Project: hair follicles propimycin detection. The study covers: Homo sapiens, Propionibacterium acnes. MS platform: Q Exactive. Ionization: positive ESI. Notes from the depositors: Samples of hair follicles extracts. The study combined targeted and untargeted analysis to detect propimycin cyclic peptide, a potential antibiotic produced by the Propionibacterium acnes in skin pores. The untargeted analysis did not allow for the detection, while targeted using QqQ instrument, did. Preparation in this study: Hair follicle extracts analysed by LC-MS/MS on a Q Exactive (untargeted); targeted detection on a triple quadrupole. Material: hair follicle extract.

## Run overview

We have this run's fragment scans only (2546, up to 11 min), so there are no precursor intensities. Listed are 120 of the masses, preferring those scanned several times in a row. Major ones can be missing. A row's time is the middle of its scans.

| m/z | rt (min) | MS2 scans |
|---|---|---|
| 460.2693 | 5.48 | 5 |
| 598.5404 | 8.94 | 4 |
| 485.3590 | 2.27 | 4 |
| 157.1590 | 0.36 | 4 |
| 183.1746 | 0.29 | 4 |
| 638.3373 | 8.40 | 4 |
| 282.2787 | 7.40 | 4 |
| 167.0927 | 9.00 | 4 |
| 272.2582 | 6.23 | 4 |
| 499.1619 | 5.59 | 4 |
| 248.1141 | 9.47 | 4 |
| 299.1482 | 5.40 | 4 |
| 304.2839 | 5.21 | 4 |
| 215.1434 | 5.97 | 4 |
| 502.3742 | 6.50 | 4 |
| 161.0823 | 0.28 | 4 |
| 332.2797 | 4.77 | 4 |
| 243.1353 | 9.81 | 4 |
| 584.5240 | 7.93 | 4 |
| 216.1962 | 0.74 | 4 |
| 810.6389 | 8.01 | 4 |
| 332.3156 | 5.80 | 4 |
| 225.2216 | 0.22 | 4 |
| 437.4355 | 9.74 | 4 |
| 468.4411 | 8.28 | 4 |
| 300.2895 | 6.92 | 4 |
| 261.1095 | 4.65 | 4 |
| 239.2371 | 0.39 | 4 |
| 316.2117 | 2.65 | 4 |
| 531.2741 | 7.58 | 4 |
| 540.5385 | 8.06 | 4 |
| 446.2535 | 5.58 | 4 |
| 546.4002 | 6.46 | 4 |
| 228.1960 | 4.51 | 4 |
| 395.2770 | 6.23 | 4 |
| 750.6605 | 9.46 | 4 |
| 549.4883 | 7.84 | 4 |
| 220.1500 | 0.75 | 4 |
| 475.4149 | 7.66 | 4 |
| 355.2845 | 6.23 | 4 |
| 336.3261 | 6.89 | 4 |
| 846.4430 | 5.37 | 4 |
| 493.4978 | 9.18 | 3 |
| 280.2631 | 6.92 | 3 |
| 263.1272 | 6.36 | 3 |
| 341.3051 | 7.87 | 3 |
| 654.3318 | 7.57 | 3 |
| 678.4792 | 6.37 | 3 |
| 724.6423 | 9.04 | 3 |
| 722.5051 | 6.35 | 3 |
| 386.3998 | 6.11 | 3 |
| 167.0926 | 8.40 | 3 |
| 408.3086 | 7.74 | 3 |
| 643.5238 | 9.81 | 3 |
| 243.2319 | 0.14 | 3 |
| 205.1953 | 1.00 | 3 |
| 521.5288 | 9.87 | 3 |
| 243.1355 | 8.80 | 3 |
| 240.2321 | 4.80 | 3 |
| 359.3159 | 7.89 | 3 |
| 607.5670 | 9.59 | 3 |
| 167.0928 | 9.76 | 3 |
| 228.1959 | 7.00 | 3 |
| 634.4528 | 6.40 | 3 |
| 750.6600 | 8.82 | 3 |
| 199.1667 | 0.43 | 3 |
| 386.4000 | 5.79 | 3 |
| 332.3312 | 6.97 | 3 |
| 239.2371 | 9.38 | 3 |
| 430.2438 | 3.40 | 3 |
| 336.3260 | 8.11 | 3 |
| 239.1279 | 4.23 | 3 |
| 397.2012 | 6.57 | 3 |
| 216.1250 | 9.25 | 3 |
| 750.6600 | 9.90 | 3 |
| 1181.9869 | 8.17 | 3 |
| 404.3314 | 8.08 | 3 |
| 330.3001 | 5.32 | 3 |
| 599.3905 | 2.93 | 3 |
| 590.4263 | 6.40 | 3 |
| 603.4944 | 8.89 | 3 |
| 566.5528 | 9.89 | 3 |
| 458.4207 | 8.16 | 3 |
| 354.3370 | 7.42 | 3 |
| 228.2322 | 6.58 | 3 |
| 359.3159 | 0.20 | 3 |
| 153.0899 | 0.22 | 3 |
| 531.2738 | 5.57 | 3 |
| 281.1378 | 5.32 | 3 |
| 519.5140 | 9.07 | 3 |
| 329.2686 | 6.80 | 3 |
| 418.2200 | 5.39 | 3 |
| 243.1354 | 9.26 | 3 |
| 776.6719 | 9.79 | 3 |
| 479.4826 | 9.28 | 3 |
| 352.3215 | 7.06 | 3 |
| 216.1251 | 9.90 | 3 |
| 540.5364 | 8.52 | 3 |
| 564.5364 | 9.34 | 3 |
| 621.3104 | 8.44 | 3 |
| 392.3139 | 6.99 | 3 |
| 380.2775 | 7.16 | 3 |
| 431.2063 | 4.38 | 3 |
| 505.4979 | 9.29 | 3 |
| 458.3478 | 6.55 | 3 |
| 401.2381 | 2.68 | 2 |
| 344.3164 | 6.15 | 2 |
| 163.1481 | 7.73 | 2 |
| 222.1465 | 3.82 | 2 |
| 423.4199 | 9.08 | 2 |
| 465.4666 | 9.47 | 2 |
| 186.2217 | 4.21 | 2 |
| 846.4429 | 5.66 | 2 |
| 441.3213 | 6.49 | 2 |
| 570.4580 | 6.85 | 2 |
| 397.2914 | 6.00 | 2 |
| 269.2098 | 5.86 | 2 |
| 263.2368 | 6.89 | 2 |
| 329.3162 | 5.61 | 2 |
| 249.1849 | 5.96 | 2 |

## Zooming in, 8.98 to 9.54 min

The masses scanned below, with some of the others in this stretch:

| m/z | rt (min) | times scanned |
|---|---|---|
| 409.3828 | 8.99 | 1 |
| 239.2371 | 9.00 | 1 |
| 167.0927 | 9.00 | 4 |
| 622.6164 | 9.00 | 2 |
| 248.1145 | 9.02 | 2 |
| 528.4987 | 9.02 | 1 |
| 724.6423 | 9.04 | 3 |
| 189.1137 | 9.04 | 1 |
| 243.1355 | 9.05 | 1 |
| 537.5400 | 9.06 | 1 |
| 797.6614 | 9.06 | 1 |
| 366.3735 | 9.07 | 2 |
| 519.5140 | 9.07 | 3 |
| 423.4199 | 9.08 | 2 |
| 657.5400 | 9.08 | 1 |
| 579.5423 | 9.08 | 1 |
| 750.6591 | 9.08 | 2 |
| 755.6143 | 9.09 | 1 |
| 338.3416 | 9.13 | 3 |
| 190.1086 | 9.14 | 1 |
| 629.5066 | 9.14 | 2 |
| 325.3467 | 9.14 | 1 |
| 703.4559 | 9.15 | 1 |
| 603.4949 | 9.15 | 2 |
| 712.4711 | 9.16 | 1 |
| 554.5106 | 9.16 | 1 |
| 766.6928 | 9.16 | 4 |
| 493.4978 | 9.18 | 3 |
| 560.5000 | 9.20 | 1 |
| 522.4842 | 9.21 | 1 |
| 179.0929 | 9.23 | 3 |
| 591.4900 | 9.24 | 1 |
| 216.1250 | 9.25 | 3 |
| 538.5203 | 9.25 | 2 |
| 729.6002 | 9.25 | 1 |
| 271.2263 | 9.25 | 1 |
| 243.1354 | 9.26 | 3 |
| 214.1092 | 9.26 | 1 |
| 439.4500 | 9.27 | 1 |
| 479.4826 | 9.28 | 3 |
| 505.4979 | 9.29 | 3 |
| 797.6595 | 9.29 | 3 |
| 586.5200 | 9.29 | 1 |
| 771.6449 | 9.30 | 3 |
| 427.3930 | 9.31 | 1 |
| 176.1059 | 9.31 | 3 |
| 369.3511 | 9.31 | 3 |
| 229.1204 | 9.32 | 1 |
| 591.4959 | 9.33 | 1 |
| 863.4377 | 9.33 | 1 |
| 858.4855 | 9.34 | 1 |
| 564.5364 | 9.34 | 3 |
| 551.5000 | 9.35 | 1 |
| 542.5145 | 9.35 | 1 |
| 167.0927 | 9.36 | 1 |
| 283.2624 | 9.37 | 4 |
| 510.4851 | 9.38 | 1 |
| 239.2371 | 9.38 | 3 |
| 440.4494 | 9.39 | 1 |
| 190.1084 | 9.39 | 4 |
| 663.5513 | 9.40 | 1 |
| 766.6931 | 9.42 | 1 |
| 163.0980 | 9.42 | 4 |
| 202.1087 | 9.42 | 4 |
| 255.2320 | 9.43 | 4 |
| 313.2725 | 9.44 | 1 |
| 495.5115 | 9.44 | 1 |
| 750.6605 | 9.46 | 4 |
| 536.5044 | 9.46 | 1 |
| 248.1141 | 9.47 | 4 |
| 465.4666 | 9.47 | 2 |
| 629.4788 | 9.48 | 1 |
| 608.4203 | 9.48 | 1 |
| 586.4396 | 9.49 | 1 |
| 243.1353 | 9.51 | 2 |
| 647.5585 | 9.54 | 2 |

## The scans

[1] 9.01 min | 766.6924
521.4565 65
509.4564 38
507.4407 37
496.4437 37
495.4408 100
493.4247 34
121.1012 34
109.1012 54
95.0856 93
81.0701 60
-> Level 3: TG 44:1 | C47H88O6 | [M+NH4]+.
Peaks:
- m/z 521.4565 C33H61O4+
- m/z 509.4564 C32H61O4+
- m/z 507.4407 C32H59O4+
- m/z 495.4408 C31H59O4+
- m/z 493.4247 C31H57O4+
- m/z 109.1012 C8H13+
- m/z 95.0856 C7H11+
- m/z 81.0701 C6H9+

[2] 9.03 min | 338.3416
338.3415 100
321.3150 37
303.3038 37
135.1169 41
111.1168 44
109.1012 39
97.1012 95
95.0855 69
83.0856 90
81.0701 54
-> Ion C22H44NO+, likely [M+H]+ of C22H43NO; structure open.
Peaks:
- m/z 338.3415 precursor
- m/z 321.3150 C22H41O+ loss of NH3
- m/z 303.3038 C22H39+ loss of H2O + NH3
- m/z 111.1168 C8H15+
- m/z 109.1012 C8H13+
- m/z 97.1012 C7H13+
- m/z 95.0855 C7H11+
- m/z 83.0856 C6H11+
- m/z 81.0701 C6H9+

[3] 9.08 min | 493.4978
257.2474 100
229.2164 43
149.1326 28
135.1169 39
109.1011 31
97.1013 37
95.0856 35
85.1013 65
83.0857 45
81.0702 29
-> Best ion formula, uncertain: C33H65O2+.
Peaks:
- m/z 257.2474 C16H33O2+
- m/z 229.2164 C14H29O2+
- m/z 149.1326 C11H17+
- m/z 109.1011 C8H13+
- m/z 97.1013 C7H13+
- m/z 95.0856 C7H11+
- m/z 85.1013 C6H13+
- m/z 83.0857 C6H11+
- m/z 81.0702 C6H9+
Candidates for C33H64O2 [M+H]+, with the chance of each:
- heptadecyl (Z)-hexadec-9-enoate, CCCCCCC=CCCCCCCCC(=O)OCCCCCCCCCCCCCCCCC 0.17
- other 0.83

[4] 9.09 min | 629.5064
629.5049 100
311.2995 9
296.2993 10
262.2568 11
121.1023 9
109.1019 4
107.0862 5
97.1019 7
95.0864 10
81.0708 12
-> Low-mass fragments fit 109.1019 C8H13+, 107.0862 C8H11+, 97.1019 C7H13+, 95.0864 C7H11+, 81.0708 C6H9+.

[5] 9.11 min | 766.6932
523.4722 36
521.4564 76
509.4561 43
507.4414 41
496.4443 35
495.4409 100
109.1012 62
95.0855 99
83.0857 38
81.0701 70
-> triacylglycerol; TG 44:1; C47H88O6; [M+NH4]+.
Peaks:
- m/z 523.4722 C33H63O4+
- m/z 521.4564 C33H61O4+
- m/z 509.4561 C32H61O4+
- m/z 507.4414 C32H59O4+
- m/z 495.4409 C31H59O4+
- m/z 109.1012 C8H13+
- m/z 95.0855 C7H11+
- m/z 83.0857 C6H11+
- m/z 81.0701 C6H9+

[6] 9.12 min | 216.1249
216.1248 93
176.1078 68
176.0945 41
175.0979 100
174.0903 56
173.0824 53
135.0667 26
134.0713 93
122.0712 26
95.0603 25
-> Best ion formula, uncertain: C11H14N5+. The call may need more than this one scan.
Peaks:
- m/z 216.1248 precursor
- m/z 175.0979 C9H11N4+ loss of C2H3N
- m/z 174.0903 C9H10N4+•
- m/z 173.0824 C9H9N4+ loss of C2H5N
- m/z 135.0667 C6H7N4+ loss of C5H7N
- m/z 134.0713 C7H8N3+ loss of C4H6N2
- m/z 122.0712 C6H8N3+ loss of C5H6N2
- m/z 95.0603 C5H7N2+ loss of C6H7N3

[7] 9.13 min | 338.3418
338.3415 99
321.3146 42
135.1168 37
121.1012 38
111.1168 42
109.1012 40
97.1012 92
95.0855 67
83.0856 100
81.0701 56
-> Ion C22H44NO+, likely [M+H]+ of C22H43NO; structure open.
Peaks:
- m/z 338.3415 precursor
- m/z 321.3146 C22H41O+ loss of NH3
- m/z 111.1168 C8H15+
- m/z 109.1012 C8H13+
- m/z 97.1012 C7H13+
- m/z 95.0855 C7H11+
- m/z 83.0856 C6H11+
- m/z 81.0701 C6H9+

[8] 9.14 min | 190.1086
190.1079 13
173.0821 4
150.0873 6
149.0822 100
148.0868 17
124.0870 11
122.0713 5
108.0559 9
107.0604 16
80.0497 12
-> Composition C9H12N5+; not identified further.
Peaks:
- m/z 190.1079 precursor
- m/z 173.0821 C9H9N4+ loss of NH3
- m/z 149.0822 C7H9N4+ loss of C2H3N
- m/z 148.0868 C8H10N3+ loss of CH2N2
- m/z 124.0870 C6H10N3+ loss of C3H2N2
- m/z 122.0713 C6H8N3+ loss of C3H4N2
- m/z 108.0559 C5H6N3+ loss of C4H6N2
- m/z 107.0604 C6H7N2+ loss of C3H5N3
- m/z 80.0497 C5H6N+ loss of C4H6N4

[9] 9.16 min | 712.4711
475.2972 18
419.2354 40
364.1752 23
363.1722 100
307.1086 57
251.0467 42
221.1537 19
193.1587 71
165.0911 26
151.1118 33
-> No confident match or formula.

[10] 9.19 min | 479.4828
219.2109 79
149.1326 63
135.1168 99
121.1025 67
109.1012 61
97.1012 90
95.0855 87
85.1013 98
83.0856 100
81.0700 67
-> Ion C32H63O2+, likely [M+H]+ of C32H62O2; structure open.
Peaks:
- m/z 219.2109 C16H27+
- m/z 149.1326 C11H17+
- m/z 109.1012 C8H13+
- m/z 97.1012 C7H13+
- m/z 95.0855 C7H11+
- m/z 85.1013 C6H13+
- m/z 83.0856 C6H11+
- m/z 81.0700 C6H9+

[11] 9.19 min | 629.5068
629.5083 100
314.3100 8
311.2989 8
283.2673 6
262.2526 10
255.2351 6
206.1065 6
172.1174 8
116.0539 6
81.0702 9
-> Low-mass fragments fit 81.0702 C6H9+.

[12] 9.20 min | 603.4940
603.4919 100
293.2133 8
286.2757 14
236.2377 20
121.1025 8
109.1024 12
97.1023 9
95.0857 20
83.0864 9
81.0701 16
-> Low-mass fragments fit 95.0857 C7H11+, 83.0864 C6H11+, 81.0701 C6H9+.

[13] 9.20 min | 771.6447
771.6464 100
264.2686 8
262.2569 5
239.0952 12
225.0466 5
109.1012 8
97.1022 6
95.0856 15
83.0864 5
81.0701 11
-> Best ion formula, uncertain: C47H88NaO6+. This scan alone may not settle the call.

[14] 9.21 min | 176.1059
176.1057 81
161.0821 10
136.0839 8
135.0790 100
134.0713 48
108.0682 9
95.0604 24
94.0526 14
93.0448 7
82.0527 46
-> Low-mass fragments fit 134.0713 C7H8N3+.

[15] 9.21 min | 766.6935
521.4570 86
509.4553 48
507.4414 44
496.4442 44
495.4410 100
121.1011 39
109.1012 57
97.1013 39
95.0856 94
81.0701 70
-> Lipid: TG 44:1 (C47H88O6, [M+NH4]+).
Peaks:
- m/z 521.4570 C33H61O4+
- m/z 509.4553 C32H61O4+
- m/z 507.4414 C32H59O4+
- m/z 495.4410 C31H59O4+
- m/z 109.1012 C8H13+
- m/z 97.1013 C7H13+
- m/z 95.0856 C7H11+
- m/z 81.0701 C6H9+

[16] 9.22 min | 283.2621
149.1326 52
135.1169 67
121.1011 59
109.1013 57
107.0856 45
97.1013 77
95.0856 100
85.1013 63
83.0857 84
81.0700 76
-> Composition C18H35O2+; not identified further.
Peaks:
- m/z 149.1326 C11H17+
- m/z 109.1013 C8H13+ loss of C10H22O2
- m/z 107.0856 C8H11+
- m/z 97.1013 C7H13+ loss of C11H22O2
- m/z 95.0856 C7H11+ loss of C11H24O2
- m/z 85.1013 C6H13+ loss of C12H22O2
- m/z 83.0857 C6H11+
- m/z 81.0700 C6H9+

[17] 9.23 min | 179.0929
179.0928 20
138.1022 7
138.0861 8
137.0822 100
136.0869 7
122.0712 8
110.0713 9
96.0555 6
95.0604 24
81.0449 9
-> Ion C8H11N4O+, likely [M+H]+ of C8H10N4O; structure open.
Peaks:
- m/z 179.0928 precursor
- m/z 137.0822 C6H9N4+ loss of C2H2O
- m/z 136.0869 C7H10N3+ loss of HNCO
- m/z 122.0712 C6H8N3+ loss of C2H3NO
- m/z 110.0713 C5H8N3+ loss of C3H3NO
- m/z 96.0555 C4H6N3+ loss of C4H5NO
- m/z 95.0604 C5H7N2+ loss of C3H4N2O
- m/z 81.0449 C4H5N2+ loss of C4H6N2O

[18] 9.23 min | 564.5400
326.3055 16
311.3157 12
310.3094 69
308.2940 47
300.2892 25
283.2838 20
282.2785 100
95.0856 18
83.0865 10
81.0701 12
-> Low-mass fragments fit 95.0856 C7H11+, 81.0701 C6H9+.

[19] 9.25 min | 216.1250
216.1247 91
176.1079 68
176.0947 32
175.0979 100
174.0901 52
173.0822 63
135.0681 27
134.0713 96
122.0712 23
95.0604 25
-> Best ion formula, uncertain: C11H14N5+. The call may need more than this one scan.
Peaks:
- m/z 216.1247 precursor
- m/z 175.0979 C9H11N4+ loss of C2H3N
- m/z 174.0901 C9H10N4+•
- m/z 173.0822 C9H9N4+ loss of C2H5N
- m/z 134.0713 C7H8N3+ loss of C4H6N2
- m/z 122.0712 C6H8N3+ loss of C5H6N2
- m/z 95.0604 C5H7N2+ loss of C6H7N3

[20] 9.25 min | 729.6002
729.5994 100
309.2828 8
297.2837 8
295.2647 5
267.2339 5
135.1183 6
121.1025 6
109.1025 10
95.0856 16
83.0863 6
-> Best ion formula, uncertain: C44H82NaO6+. Another ion of the same compound would help confirm this.

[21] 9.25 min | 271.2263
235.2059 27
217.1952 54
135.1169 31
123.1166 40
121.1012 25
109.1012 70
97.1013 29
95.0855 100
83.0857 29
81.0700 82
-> Ion C16H31O3+, likely [M+H]+ of C16H30O3; structure open.
Peaks:
- m/z 235.2059 C16H27O+ loss of 2 H2O
- m/z 217.1952 C16H25+ loss of 3 H2O
- m/z 109.1012 C8H13+ loss of C8H18O3
- m/z 97.1013 C7H13+ loss of C9H18O3
- m/z 95.0855 C7H11+ loss of C9H20O3
- m/z 83.0857 C6H11+ loss of C10H20O3
- m/z 81.0700 C6H9+ loss of C10H22O3

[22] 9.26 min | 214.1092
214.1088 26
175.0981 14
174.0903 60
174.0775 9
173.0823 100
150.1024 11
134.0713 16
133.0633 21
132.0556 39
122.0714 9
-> Composition C11H12N5+; not identified further.
Peaks:
- m/z 214.1088 precursor
- m/z 175.0981 C9H11N4+ loss of C2HN
- m/z 174.0903 C9H10N4+•
- m/z 174.0775 C8H8N5+ loss of C3H4
- m/z 173.0823 C9H9N4+ loss of C2H3N
- m/z 134.0713 C7H8N3+ loss of C4H4N2
- m/z 133.0633 C7H7N3+•
- m/z 132.0556 C7H6N3+ loss of C4H6N2
- m/z 122.0714 C6H8N3+ loss of C5H4N2

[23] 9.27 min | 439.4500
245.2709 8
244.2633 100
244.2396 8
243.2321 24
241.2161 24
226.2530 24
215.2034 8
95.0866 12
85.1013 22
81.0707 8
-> Composition C29H59O2+; not identified further. This scan alone may not settle the call. Much of the strong signal is not assigned to this ion.

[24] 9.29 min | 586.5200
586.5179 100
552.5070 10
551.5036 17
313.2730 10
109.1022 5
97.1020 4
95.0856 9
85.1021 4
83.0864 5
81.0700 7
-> Low-mass fragments fit 97.1020 C7H13+, 95.0856 C7H11+, 85.1021 C6H13+, 83.0864 C6H11+, 81.0700 C6H9+.

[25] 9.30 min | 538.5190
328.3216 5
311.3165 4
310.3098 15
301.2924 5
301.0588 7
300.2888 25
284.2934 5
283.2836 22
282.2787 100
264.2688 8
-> Ion C34H68NO3+, likely [M+H]+ of C34H67NO3; structure open.
Peaks:
- m/z 328.3216 C20H42NO2+
- m/z 310.3098 C20H40NO+
- m/z 300.2888 C18H38NO2+
- m/z 284.2934 C18H38NO+
- m/z 282.2787 C18H36NO+
- m/z 264.2688 C18H34N+
Candidates for C34H67NO3 [M+H]+, with the chance of each:
- 2-(hexadecanoylamino)ethyl hexadecanoate, CCCCCCCCCCCCCCCC(=O)NCCOC(=O)CCCCCCCCCCCCCCC 0.25
- N-hexadecanoyl-N-(2-hydroxyethyl)hexadecanamide, CCCCCCCCCCCCCCCC(=O)N(CCO)C(=O)CCCCCCCCCCCCCCC 0.06
- other 0.69

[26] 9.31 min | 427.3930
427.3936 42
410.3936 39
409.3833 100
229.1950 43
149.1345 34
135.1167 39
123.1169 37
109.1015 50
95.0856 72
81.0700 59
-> Ion C30H51O+, likely [M+H]+ of C30H50O; structure open.
Peaks:
- m/z 427.3936 precursor
- m/z 409.3833 C30H49+ loss of H2O
- m/z 229.1950 C17H25+ loss of C13H26O
- m/z 109.1015 C8H13+
- m/z 95.0856 C7H11+
- m/z 81.0700 C6H9+

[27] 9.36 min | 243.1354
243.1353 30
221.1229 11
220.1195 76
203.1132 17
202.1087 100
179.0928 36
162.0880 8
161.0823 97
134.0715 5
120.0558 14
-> Composition C12H15N6+; not identified further. Another ion of the same compound would help confirm this.
Peaks:
- m/z 243.1353 precursor
- m/z 202.1087 C10H12N5+ loss of C2H3N
- m/z 161.0823 C8H9N4+ loss of C4H6N2
- m/z 134.0715 C7H8N3+ loss of C5H7N3
- m/z 120.0558 C6H6N3+ loss of C6H9N3

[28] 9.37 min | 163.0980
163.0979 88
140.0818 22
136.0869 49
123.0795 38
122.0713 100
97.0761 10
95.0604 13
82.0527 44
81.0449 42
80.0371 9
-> Composition C8H11N4+; not identified further.
Peaks:
- m/z 163.0979 precursor
- m/z 136.0869 C7H10N3+ loss of HCN
- m/z 123.0795 C6H9N3+•
- m/z 122.0713 C6H8N3+ loss of C2H3N
- m/z 97.0761 C5H9N2+ loss of C3H2N2
- m/z 95.0604 C5H7N2+ loss of C3H4N2
- m/z 81.0449 C4H5N2+ loss of C4H6N2

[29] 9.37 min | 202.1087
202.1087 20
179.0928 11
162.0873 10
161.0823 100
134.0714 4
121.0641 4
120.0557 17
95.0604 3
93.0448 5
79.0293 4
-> Composition C10H12N5+; not identified further.
Peaks:
- m/z 202.1087 precursor
- m/z 161.0823 C8H9N4+ loss of C2H3N
- m/z 134.0714 C7H8N3+ loss of C3H4N2
- m/z 120.0557 C6H6N3+ loss of C4H6N2
- m/z 93.0448 C5H5N2+ loss of C5H7N3
- m/z 79.0293 C4H3N2+ loss of C6H9N3

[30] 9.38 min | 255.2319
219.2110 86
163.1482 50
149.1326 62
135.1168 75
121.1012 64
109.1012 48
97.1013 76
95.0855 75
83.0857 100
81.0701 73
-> Composition C16H31O2+; not identified further.
Peaks:
- m/z 219.2110 C16H27+ loss of 2 H2O
- m/z 109.1012 C8H13+ loss of C8H18O2
- m/z 97.1013 C7H13+ loss of C9H18O2
- m/z 95.0855 C7H11+ loss of C9H20O2
- m/z 83.0857 C6H11+ loss of C10H20O2
- m/z 81.0701 C6H9+ loss of C10H22O2

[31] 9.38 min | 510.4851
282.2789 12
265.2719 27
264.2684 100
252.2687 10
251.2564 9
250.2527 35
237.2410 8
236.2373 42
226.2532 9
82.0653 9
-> [M+H]+ of Cer 32:1;O2, C32H63NO3 (rule-based lipid annotation).
Peaks:
- m/z 282.2789 C18H36NO+
- m/z 264.2684 C18H34N+
- m/z 252.2687 C17H34N+
- m/z 250.2527 C17H32N+
- m/z 236.2373 C16H30N+
- m/z 226.2532 C15H32N+
- m/z 82.0653 C5H8N+

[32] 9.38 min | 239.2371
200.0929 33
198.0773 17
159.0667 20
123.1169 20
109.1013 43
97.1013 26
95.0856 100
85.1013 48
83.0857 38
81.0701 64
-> Composition C16H31O+; not identified further.
Peaks:
- m/z 109.1013 C8H13+ loss of C8H18O
- m/z 97.1013 C7H13+ loss of C9H18O
- m/z 95.0856 C7H11+ loss of C9H20O
- m/z 85.1013 C6H13+ loss of C10H18O
- m/z 83.0857 C6H11+ loss of C10H20O
- m/z 81.0701 C6H9+ loss of C10H22O

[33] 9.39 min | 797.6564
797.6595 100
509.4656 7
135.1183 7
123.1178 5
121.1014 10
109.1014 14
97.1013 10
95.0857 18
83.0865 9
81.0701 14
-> Low-mass fragments fit 109.1014 C8H13+, 97.1013 C7H13+, 95.0857 C7H11+, 83.0865 C6H11+, 81.0701 C6H9+.

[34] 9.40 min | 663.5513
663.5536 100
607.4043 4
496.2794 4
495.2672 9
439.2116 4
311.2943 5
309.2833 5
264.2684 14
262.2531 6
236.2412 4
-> Unknown.

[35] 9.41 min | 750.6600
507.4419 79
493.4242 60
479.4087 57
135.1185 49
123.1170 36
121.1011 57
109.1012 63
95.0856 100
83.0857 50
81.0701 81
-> Composition C46H88NO6+; not identified further.
Peaks:
- m/z 507.4419 C32H59O4+
- m/z 493.4242 C31H57O4+
- m/z 479.4087 C30H55O4+
- m/z 109.1012 C8H13+
- m/z 95.0856 C7H11+
- m/z 83.0857 C6H11+
- m/z 81.0701 C6H9+

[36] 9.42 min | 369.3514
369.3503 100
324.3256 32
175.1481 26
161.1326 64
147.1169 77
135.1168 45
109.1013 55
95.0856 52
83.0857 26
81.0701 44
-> Composition C27H45+; not identified further. Likely class: Steroids and steroid derivatives.
Peaks:
- m/z 369.3503 precursor
- m/z 175.1481 C13H19+ loss of C14H26
- m/z 161.1326 C12H17+
- m/z 147.1169 C11H15+
- m/z 109.1013 C8H13+
- m/z 95.0856 C7H11+
- m/z 83.0857 C6H11+
- m/z 81.0701 C6H9+

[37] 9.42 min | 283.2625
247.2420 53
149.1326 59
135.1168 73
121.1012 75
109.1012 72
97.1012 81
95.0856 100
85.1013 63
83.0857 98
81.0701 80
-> C18H34O2, [M+H]+: FA 18:1 or an isomer (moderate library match).
Peaks:
- m/z 247.2420 C18H31+ loss of 2 H2O
- m/z 149.1326 C11H17+
- m/z 109.1012 C8H13+ loss of C10H22O2
- m/z 97.1012 C7H13+ loss of C11H22O2
- m/z 95.0856 C7H11+ loss of C11H24O2
- m/z 85.1013 C6H13+ loss of C12H22O2
- m/z 83.0857 C6H11+
- m/z 81.0701 C6H9+

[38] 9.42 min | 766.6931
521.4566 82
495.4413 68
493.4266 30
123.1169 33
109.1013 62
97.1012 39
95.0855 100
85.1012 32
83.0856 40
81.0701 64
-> Lipid: TG 44:1 (C47H88O6, [M+NH4]+). Sum composition; the individual chains are not resolved.
Peaks:
- m/z 521.4566 C33H61O4+
- m/z 495.4413 C31H59O4+
- m/z 493.4266 C31H57O4+
- m/z 109.1013 C8H13+
- m/z 97.1012 C7H13+
- m/z 95.0855 C7H11+
- m/z 85.1012 C6H13+
- m/z 83.0856 C6H11+
- m/z 81.0701 C6H9+

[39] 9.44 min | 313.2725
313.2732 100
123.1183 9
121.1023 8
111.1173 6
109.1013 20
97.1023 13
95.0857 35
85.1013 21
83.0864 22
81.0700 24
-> Composition C19H37O3+; not identified further. Possibly formed in the source.
Peaks:
- m/z 313.2732 precursor
- m/z 111.1173 C8H15+
- m/z 109.1013 C8H13+
- m/z 95.0857 C7H11+
- m/z 85.1013 C6H13+
- m/z 83.0864 C6H11+
- m/z 81.0700 C6H9+

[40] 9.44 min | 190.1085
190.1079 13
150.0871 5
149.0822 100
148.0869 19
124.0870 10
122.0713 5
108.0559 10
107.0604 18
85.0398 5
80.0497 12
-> Composition C9H12N5+; not identified further.
Peaks:
- m/z 190.1079 precursor
- m/z 149.0822 C7H9N4+ loss of C2H3N
- m/z 148.0869 C8H10N3+ loss of CH2N2
- m/z 124.0870 C6H10N3+ loss of C3H2N2
- m/z 122.0713 C6H8N3+ loss of C3H4N2
- m/z 108.0559 C5H6N3+ loss of C4H6N2
- m/z 107.0604 C6H7N2+ loss of C3H5N3
- m/z 80.0497 C5H6N+ loss of C4H6N4

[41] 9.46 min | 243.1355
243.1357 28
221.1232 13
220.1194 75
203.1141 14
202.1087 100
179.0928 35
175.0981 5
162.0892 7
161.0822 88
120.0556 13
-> Composition C12H15N6+; not identified further. Another ion of the same compound would help confirm this.
Peaks:
- m/z 243.1357 precursor
- m/z 202.1087 C10H12N5+ loss of C2H3N
- m/z 175.0981 C9H11N4+ loss of C3H4N2
- m/z 161.0822 C8H9N4+ loss of C4H6N2
- m/z 120.0556 C6H6N3+ loss of C6H9N3

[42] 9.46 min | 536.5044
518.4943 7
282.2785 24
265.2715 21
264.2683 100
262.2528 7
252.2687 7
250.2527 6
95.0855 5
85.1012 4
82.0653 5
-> [M+H]+ of Cer 18:1;O2/16:1, C34H65NO3 (rule-based lipid annotation).
Peaks:
- m/z 518.4943 C34H64NO2+ loss of H2O
- m/z 282.2785 C18H36NO+
- m/z 264.2683 C18H34N+
- m/z 262.2528 C18H32N+
- m/z 252.2687 C17H34N+
- m/z 250.2527 C17H32N+
- m/z 95.0855 C7H11+
- m/z 85.1012 C6H13+
- m/z 82.0653 C5H8N+

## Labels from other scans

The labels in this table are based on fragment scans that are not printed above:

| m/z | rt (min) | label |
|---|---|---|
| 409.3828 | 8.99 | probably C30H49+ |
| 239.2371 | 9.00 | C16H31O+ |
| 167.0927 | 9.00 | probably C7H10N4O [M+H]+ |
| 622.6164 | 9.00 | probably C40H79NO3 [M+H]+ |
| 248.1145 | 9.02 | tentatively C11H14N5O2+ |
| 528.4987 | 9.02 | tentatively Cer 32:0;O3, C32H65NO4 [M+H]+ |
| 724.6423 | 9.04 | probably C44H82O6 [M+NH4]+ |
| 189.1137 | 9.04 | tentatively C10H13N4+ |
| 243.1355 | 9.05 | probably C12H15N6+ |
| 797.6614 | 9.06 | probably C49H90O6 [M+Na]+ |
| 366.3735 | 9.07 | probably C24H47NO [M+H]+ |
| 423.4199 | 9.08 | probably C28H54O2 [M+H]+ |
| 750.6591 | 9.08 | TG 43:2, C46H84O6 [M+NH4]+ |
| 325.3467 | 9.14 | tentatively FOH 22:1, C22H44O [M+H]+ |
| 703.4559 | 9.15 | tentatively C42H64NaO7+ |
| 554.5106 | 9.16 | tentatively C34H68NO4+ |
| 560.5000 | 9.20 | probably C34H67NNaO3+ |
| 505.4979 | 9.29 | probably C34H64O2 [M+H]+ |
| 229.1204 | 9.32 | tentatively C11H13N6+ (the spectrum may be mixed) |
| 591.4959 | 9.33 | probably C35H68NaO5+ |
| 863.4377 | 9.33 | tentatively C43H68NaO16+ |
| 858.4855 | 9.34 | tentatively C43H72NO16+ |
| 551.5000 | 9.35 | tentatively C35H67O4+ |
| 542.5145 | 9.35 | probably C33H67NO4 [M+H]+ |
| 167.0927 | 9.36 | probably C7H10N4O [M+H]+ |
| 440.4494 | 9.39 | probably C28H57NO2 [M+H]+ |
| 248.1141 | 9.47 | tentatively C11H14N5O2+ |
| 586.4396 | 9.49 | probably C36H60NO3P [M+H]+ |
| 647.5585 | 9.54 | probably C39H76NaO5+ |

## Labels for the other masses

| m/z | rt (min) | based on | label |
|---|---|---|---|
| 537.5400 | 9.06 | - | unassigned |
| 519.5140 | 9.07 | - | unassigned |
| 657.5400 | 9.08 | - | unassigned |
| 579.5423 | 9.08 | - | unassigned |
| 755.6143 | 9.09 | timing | probably [M+Na]+ of the molecule that gives 750.6591 (TG 43:2) |
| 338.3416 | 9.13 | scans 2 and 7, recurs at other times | probably C22H43NO [M+H]+ (perhaps background, or a peak's tail) |
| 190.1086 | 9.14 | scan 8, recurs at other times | C9H12N5+ (perhaps background, or a peak's tail) |
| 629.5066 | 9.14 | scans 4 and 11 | unassigned |
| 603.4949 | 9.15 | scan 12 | unassigned |
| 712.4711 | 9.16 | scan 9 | unassigned |
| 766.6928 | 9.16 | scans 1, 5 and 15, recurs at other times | TG 44:1, C47H88O6 [M+NH4]+ (perhaps background, or a peak's tail) |
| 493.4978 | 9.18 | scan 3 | tentatively C33H65O2+ |
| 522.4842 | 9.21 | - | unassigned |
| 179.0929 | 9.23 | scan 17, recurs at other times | probably C8H10N4O [M+H]+ (perhaps background, or a peak's tail) |
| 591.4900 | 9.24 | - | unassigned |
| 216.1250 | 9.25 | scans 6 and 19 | tentatively C11H14N5+ |
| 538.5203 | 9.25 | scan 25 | probably C34H67NO3 [M+H]+ |
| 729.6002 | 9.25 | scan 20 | tentatively C44H82NaO6+ |
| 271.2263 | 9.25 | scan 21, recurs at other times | probably C16H30O3 [M+H]+ (perhaps background, or a peak's tail) |
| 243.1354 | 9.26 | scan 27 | probably C12H15N6+ |
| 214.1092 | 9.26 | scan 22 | C11H12N5+ |
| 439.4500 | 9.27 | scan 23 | probably C29H59O2+ (the spectrum may be mixed) |
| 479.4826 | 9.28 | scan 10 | probably C32H62O2 [M+H]+ |
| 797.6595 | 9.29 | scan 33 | unassigned |
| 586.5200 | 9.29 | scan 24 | unassigned |
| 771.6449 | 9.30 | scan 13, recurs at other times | tentatively C47H88NaO6+ (perhaps background, or a peak's tail) |
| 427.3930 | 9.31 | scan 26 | probably C30H50O [M+H]+ |
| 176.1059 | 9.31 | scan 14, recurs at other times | unassigned (perhaps background, or a peak's tail) |
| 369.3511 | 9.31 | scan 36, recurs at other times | C27H45+ (perhaps background, or a peak's tail) |
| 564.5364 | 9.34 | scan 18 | unassigned |
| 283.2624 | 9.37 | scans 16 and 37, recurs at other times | tentatively FA 18:1 or an isomer, C18H34O2 [M+H]+ (perhaps background, or a peak's tail) |
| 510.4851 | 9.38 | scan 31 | Cer 32:1;O2, C32H63NO3 [M+H]+ |
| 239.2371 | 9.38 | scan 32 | C16H31O+ |
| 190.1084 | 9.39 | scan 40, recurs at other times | C9H12N5+ (perhaps background, or a peak's tail) |
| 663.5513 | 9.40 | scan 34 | unassigned |
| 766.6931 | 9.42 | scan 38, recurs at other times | TG 44:1, C47H88O6 [M+NH4]+ (perhaps background, or a peak's tail) |
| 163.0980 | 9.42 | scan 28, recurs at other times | C8H11N4+ (perhaps background, or a peak's tail) |
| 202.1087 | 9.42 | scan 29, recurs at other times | C10H12N5+ (perhaps background, or a peak's tail) |
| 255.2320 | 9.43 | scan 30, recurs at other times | C16H31O2+ (perhaps background, or a peak's tail) |
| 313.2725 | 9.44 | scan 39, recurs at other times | C19H37O3+ (perhaps background, or a peak's tail) |
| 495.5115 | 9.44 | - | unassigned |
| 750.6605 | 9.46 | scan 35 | C46H88NO6+ |
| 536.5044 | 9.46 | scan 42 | Cer 18:1;O2/16:1, C34H65NO3 [M+H]+ |
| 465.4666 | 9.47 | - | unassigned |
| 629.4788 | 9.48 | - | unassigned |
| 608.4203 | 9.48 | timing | probably [M+Na]+ of the molecule that gives 586.4396 (C36H60NO3P) |
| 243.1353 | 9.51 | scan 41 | probably C12H15N6+ |

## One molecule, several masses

- At 9.08 min, 2 masses probably come from one molecule, TG 43:2 (C46H84O6): 750.6591 [M+NH4]+ and 755.6143 [M+Na]+.
- At 9.49 min, 2 masses probably come from one molecule, C36H60NO3P: 586.4396 [M+H]+ and 608.4203 [M+Na]+.